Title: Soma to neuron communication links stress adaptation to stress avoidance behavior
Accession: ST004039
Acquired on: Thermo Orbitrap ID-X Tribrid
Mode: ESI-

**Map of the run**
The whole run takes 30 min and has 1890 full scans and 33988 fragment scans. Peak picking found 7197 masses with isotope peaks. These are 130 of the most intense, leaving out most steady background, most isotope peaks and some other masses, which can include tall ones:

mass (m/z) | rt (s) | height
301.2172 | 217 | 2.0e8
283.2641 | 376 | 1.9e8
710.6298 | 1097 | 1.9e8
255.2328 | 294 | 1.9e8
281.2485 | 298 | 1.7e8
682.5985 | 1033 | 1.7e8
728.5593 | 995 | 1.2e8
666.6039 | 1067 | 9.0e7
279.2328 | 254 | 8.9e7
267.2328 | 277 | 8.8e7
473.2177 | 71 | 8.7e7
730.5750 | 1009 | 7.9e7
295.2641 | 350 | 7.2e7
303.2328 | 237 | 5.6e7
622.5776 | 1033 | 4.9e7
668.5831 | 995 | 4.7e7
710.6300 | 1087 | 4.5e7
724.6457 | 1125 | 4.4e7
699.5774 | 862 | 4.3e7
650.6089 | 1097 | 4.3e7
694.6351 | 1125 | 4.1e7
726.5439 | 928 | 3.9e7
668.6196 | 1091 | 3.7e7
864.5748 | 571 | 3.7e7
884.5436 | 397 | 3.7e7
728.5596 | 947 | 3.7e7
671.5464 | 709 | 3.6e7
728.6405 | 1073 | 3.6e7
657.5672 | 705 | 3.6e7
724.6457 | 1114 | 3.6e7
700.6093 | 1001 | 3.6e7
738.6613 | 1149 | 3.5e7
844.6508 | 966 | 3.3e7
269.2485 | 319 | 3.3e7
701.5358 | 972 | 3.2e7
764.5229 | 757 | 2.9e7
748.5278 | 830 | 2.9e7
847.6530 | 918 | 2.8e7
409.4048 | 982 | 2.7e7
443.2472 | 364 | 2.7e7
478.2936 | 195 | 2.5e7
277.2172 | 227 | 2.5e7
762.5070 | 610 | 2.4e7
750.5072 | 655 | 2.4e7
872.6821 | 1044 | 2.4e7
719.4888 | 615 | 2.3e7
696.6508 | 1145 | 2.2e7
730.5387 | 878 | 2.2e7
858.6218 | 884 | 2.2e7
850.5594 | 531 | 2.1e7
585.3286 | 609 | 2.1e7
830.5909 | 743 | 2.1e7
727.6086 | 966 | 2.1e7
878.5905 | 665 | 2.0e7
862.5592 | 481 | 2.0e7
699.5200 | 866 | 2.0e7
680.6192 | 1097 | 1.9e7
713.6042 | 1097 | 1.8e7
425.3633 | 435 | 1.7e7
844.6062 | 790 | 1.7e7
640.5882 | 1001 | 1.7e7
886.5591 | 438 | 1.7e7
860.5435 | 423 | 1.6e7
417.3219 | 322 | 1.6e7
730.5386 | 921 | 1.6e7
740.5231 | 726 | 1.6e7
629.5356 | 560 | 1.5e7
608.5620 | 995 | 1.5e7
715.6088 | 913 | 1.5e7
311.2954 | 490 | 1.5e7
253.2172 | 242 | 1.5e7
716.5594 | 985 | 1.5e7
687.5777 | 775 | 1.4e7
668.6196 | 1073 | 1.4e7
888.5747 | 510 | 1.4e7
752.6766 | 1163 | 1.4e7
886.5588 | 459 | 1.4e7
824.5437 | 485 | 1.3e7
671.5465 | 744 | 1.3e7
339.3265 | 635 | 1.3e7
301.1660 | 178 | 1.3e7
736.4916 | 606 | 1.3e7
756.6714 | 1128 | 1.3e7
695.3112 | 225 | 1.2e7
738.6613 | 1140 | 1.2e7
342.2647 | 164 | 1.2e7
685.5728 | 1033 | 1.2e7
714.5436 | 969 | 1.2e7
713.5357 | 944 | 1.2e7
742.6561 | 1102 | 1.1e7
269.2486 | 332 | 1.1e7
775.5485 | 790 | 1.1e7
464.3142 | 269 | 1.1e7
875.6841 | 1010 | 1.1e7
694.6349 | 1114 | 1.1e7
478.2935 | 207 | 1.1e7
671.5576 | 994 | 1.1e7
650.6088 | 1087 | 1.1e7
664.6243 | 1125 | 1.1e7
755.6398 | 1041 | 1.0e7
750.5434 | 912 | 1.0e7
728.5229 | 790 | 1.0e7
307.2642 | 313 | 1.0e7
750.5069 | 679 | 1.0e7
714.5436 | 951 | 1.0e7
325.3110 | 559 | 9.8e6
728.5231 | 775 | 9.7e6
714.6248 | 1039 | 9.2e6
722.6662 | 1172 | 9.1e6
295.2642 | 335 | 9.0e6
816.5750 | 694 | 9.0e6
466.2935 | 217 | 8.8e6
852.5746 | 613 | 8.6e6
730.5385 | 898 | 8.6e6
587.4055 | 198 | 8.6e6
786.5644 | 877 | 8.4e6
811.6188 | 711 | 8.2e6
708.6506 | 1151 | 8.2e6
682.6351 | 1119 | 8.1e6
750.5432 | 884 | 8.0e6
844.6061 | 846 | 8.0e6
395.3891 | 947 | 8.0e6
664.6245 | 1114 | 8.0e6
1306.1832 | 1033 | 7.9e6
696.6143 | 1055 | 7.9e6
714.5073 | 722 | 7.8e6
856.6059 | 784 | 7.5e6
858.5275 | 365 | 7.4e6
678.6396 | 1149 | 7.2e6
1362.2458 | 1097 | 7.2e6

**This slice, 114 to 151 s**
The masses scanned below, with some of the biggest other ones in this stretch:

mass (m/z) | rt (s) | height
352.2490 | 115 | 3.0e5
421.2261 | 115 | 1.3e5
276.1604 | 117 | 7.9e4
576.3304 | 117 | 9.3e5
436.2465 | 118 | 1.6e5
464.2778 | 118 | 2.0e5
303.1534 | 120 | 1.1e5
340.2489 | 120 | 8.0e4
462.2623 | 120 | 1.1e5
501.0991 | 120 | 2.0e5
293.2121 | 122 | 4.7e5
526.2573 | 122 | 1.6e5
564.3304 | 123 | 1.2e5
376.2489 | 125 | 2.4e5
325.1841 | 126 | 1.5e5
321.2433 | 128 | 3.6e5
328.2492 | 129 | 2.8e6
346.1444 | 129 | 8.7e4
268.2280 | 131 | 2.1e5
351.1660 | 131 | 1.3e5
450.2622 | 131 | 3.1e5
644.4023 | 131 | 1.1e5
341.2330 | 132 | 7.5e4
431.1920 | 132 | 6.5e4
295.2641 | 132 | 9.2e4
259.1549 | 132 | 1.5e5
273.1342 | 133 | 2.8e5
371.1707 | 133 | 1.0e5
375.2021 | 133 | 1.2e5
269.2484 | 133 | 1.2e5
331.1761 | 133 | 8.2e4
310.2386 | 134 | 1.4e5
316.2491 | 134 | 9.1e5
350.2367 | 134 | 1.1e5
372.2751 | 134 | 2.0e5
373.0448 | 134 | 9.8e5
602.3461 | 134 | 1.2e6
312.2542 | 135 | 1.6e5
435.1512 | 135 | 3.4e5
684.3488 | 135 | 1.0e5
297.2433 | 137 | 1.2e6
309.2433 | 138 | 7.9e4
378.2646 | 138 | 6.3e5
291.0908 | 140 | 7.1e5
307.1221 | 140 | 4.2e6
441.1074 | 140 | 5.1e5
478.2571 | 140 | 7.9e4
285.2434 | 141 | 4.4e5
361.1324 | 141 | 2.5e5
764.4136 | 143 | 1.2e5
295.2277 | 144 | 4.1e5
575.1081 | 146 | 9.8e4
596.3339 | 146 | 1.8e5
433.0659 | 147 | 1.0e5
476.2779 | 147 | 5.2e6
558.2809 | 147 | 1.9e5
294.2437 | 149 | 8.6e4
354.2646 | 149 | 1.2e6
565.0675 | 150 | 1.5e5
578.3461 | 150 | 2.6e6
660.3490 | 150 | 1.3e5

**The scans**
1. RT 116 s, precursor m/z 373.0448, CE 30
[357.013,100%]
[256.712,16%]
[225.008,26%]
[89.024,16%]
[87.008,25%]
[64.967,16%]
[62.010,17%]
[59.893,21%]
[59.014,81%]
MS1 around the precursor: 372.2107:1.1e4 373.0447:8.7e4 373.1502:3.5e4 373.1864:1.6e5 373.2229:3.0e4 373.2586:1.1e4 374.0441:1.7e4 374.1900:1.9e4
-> Unknown. The spectrum may be mixed.

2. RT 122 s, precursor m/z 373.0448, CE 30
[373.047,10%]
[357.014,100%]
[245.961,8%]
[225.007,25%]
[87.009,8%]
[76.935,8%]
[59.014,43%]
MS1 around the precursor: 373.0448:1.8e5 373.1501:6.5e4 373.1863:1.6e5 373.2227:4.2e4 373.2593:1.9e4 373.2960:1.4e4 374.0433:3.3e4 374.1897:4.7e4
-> Not annotated. The spectrum may be mixed.

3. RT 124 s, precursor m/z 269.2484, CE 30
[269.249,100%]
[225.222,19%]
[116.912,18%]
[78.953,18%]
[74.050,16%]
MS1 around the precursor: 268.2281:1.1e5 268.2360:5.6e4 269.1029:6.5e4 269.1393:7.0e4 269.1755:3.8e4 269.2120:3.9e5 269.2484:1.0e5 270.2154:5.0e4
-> Tentative composition C17H33O2-. The spectrum may be mixed.

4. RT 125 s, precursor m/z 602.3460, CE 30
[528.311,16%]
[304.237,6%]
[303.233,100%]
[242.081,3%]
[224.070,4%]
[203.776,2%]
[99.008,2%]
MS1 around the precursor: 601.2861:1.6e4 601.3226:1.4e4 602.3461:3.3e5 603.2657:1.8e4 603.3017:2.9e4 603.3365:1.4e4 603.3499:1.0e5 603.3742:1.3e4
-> Likely the lipid LPC 20:4 (C28H50NO7P, [M+CH3COO]-).
Fragment ions:
- 303.233: C20H31O2-

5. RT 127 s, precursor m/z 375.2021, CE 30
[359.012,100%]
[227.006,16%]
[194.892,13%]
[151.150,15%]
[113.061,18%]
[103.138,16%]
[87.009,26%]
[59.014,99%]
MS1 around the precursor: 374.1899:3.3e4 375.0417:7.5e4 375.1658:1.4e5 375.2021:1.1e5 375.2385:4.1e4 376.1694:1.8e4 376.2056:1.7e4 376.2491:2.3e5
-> Composition C18H31O8-; not identified further. This scan alone may not settle the call. The spectrum may be mixed.

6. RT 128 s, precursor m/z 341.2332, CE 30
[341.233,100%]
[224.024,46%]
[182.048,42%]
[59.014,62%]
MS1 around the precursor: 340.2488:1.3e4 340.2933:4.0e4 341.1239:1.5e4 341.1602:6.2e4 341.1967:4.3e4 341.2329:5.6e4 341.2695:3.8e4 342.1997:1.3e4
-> Tentative composition C19H33O5-. The spectrum may be mixed.

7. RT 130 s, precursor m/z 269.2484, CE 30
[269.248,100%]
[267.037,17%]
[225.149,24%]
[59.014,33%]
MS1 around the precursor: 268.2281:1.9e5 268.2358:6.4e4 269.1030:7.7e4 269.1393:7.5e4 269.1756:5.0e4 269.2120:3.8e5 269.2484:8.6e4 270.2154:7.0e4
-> Tentative composition C17H33O2-. The spectrum may be mixed.

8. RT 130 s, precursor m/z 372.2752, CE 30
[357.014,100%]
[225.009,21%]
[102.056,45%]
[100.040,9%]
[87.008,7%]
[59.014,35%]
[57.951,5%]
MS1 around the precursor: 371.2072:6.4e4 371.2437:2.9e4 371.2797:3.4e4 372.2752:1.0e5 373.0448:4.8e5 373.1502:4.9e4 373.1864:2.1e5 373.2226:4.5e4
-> Tentative composition C20H38NO5-. This scan alone may not settle the call. Some main peaks are unassigned, so the spectrum may be mixed. The spectrum may be mixed.

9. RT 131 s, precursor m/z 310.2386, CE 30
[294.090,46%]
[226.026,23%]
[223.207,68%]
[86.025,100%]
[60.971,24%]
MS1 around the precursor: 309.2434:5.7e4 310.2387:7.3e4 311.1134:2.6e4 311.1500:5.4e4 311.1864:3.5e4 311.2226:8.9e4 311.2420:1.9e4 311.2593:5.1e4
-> Composition C18H32NO3-; not identified further. Another ion of the same compound would help confirm this.
Fragment ions:
- 86.025: C3H4NO2-
- 223.207: C15H27O- (loss of C3H5NO2)

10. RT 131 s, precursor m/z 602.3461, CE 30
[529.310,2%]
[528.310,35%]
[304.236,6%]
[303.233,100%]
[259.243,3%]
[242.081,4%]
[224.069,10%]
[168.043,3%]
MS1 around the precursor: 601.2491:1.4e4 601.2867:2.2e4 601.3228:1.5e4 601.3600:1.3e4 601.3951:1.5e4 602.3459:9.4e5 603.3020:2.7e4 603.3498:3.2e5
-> Likely the lipid LPC 20:4 (C28H50NO7P, [M+CH3COO]-).
Fragment ions:
- 224.069: C7H15NO5P-
- 242.081: C7H17NO6P-
- 303.233: C20H31O2-
- 528.310: C27H47NO7P- (loss of C3H6O2)

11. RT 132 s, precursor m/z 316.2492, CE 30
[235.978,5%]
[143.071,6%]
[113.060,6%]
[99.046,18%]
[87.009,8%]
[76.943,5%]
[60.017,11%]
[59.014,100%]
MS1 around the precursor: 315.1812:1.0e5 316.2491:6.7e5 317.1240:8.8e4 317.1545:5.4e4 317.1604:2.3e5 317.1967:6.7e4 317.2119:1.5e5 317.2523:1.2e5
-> Likely formula C17H35NO4 ([M-H]-, ion C17H34NO4-). This scan alone may not settle the call.
Fragment ions:
- 59.014: C2H3O2-
- 87.009: C3H3O3-
- 99.046: C5H7O2-
- 113.060: C6H9O2-
- 143.071: C7H11O3- (loss of C10H23NO)

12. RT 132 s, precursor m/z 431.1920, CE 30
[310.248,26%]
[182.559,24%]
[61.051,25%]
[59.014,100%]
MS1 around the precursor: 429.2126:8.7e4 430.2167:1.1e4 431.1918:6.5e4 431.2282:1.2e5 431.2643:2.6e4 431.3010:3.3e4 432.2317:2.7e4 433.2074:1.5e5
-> Composition C20H31O10-; not identified further. This scan alone may not settle the call. The spectrum may be mixed.
Fragment ions:
- 59.014: C2H3O2-

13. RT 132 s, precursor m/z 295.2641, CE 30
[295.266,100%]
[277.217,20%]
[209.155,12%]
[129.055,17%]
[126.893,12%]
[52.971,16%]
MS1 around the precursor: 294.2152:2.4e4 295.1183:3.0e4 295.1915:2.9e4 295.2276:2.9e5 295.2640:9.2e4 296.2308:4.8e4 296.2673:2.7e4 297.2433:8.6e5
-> Tentative composition C19H35O2-. Another ion of the same compound would help confirm this. The spectrum may be mixed.

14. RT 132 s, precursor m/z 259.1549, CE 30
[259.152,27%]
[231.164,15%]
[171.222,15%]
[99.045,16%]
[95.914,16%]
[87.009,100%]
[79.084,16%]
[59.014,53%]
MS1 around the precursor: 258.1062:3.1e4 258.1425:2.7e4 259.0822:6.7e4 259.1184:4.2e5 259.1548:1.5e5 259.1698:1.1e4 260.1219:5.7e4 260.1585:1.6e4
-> Composition C13H23O5-; not identified further.
Fragment ions:
- 59.014: C2H3O2-
- 87.009: C3H3O3- (loss of C10H20O2)
- 99.045: C5H7O2- (loss of C8H16O3)
- 259.152: precursor

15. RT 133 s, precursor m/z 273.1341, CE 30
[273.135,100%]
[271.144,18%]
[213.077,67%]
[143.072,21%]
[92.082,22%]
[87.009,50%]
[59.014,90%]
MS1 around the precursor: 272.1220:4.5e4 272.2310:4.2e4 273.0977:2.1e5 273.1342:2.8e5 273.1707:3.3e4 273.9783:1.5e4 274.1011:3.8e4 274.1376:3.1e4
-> Composition C13H21O6-; not identified further.
Fragment ions:
- 59.014: C2H3O2-
- 87.009: C3H3O3- (loss of C10H18O3)
- 143.072: C7H11O3- (loss of C6H10O3)
- 213.077: C10H13O5- (loss of C3H8O)
- 273.135: precursor

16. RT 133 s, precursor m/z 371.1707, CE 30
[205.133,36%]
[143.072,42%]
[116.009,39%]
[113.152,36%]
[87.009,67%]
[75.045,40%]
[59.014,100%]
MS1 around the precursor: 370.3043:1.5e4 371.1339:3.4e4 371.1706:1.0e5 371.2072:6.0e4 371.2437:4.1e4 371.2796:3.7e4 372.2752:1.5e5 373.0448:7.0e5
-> Composition C18H27O8-; not identified further. This scan alone may not settle the call. The spectrum may be mixed.
Fragment ions:
- 59.014: C2H3O2-
- 75.045: C3H7O2-
- 87.009: C3H3O3-
- 143.072: C7H11O3-

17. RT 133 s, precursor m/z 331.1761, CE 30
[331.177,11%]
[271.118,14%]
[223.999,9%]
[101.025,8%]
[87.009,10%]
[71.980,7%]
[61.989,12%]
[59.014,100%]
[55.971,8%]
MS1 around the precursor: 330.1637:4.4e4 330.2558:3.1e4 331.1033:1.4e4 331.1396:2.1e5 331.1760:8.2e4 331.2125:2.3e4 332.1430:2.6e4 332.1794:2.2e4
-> Composition C16H27O7-; not identified further.
Fragment ions:
- 59.014: C2H3O2-
- 87.009: C3H3O3-
- 101.025: C4H5O3-
- 271.118: C13H19O6- (loss of C3H8O)
- 331.177: precursor

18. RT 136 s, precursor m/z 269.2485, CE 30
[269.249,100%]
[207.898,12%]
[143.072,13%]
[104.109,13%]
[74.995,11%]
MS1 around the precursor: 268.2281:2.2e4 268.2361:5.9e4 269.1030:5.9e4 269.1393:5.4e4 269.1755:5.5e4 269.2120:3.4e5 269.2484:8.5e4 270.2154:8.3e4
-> Composition C17H33O2-; not identified further. This scan alone may not settle the call. The spectrum may be mixed.

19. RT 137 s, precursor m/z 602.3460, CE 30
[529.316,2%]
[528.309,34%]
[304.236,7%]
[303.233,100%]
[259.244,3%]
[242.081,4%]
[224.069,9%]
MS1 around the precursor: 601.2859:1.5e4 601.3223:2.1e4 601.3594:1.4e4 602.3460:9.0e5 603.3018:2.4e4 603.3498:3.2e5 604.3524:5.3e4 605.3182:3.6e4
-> Likely the lipid LPC 20:4 (C28H50NO7P, [M+CH3COO]-).
Fragment ions:
- 224.069: C7H15NO5P-
- 303.233: C20H31O2-
- 528.309: C27H47NO7P- (loss of C3H6O2)

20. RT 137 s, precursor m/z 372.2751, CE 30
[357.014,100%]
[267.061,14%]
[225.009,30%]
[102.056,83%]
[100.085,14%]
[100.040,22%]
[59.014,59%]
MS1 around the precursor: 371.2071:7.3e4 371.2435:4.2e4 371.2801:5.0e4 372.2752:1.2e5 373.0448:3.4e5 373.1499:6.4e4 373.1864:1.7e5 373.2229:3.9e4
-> Tentative composition C20H38NO5-. This scan alone may not settle the call. The spectrum may be mixed.
Fragment ions:
- 59.014: C2H3O2-
- 100.040: C4H6NO2-
- 102.056: C4H8NO2-

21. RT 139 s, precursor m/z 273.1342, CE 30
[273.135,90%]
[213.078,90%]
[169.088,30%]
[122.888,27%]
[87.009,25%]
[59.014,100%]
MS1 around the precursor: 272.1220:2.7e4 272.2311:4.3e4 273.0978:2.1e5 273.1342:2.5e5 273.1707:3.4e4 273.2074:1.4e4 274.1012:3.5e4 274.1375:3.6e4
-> Tentative composition C13H21O6-. The spectrum may be mixed.
Fragment ions:
- 59.014: C2H3O2-
- 87.009: C3H3O3- (loss of C10H18O3)
- 169.088: C9H13O3- (loss of C4H8O3)
- 273.135: precursor

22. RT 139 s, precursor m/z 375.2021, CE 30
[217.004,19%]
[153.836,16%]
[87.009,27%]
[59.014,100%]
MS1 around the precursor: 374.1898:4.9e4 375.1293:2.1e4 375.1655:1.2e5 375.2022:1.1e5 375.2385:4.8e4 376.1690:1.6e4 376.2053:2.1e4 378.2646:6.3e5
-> Tentative composition C18H31O8-. The spectrum may be mixed.
Fragment ions:
- 59.014: C2H3O2-
- 87.009: C3H3O3-

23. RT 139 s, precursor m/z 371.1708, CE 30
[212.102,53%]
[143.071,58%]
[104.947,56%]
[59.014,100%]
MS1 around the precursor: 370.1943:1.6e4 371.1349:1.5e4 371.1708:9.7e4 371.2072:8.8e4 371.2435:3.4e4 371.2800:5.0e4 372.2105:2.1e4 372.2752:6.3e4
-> Tentative composition C18H27O8-. This scan alone may not settle the call. The spectrum may be mixed.
Fragment ions:
- 59.014: C2H3O2-
- 143.071: C7H11O3-

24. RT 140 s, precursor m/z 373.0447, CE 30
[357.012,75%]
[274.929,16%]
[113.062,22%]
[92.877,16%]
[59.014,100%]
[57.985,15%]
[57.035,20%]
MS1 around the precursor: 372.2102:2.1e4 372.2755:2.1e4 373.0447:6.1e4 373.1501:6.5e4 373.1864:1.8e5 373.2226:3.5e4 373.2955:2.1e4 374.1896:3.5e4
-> Unknown. The spectrum may be mixed.

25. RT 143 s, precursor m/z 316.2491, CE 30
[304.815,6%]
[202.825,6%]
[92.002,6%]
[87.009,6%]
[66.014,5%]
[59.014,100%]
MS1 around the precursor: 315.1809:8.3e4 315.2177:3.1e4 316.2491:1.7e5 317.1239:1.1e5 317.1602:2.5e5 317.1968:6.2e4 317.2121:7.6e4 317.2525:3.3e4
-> Likely formula C17H35NO4 ([M-H]-, ion C17H34NO4-).
Fragment ions:
- 59.014: C2H3O2-
- 87.009: C3H3O3-

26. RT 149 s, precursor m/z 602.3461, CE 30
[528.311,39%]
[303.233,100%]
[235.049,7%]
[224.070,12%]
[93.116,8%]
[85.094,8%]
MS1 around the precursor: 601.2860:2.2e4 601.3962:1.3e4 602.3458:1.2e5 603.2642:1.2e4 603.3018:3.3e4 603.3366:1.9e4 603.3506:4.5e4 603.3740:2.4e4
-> Likely the lipid LPC 20:4 (C28H50NO7P, [M+CH3COO]-).
Fragment ions:
- 224.070: C7H15NO5P-
- 303.233: C20H31O2-

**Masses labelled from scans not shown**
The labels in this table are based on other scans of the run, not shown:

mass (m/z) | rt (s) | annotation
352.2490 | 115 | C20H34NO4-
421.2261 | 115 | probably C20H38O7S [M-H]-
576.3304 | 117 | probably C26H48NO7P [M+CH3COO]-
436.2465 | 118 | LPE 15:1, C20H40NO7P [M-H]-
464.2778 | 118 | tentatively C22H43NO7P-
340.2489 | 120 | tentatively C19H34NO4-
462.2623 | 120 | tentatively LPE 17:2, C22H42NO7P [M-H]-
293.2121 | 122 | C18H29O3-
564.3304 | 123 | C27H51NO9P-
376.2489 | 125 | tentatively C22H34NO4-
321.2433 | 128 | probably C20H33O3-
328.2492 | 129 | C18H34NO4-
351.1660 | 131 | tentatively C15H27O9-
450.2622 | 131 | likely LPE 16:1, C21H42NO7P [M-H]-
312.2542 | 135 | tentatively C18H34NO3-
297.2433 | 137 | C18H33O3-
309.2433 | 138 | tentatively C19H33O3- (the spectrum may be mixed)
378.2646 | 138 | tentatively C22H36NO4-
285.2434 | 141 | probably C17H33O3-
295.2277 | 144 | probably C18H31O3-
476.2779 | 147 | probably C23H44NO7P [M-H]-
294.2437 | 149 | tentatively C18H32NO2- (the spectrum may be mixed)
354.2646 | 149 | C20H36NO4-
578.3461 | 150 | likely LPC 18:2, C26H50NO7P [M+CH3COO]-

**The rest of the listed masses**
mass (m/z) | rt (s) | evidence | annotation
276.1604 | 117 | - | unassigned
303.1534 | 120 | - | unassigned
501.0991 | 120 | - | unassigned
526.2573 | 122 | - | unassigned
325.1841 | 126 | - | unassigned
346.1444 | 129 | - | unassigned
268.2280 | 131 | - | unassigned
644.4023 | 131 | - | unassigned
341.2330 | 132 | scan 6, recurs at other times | tentatively C19H33O5- (the spectrum may be mixed) (perhaps background, or a peak's tail)
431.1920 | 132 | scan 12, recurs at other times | probably C20H31O10- (the spectrum may be mixed) (perhaps background, or a peak's tail)
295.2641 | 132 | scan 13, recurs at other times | tentatively C19H35O2- (the spectrum may be mixed) (perhaps background, or a peak's tail)
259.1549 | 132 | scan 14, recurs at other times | C13H23O5- (perhaps background, or a peak's tail)
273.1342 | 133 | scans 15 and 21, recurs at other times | C13H21O6- (perhaps background, or a peak's tail)
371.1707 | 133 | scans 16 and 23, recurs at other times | probably C18H27O8- (the spectrum may be mixed) (perhaps background, or a peak's tail)
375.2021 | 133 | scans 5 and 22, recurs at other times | probably C18H31O8- (the spectrum may be mixed) (perhaps background, or a peak's tail)
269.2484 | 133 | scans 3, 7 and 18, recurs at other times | tentatively C17H33O2- (the spectrum may be mixed) (perhaps background, or a peak's tail)
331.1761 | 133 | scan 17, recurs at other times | C16H27O7- (perhaps background, or a peak's tail)
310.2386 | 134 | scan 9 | probably C18H32NO3-
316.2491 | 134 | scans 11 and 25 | probably C17H35NO4 [M-H]-
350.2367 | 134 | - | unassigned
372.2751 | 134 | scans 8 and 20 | tentatively C20H38NO5- (the spectrum may be mixed)
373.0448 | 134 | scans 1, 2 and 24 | unassigned
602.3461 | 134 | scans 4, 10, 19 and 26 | likely LPC 20:4, C28H50NO7P [M+CH3COO]-
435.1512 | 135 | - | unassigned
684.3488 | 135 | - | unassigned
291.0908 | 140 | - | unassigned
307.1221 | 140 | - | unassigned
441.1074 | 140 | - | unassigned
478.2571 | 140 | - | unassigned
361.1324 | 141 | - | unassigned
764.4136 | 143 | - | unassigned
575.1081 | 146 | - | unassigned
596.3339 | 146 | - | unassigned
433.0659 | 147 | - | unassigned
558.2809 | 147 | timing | probably [M-H+CH3COONa]- of the molecule that gives 476.2779 (C23H44NO7P)
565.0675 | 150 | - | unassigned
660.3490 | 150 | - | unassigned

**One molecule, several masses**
- At 147 s, 2 masses probably come from one molecule, C23H44NO7P: 476.2779 [M-H]- and 558.2809 [M-H+CH3COONa]-.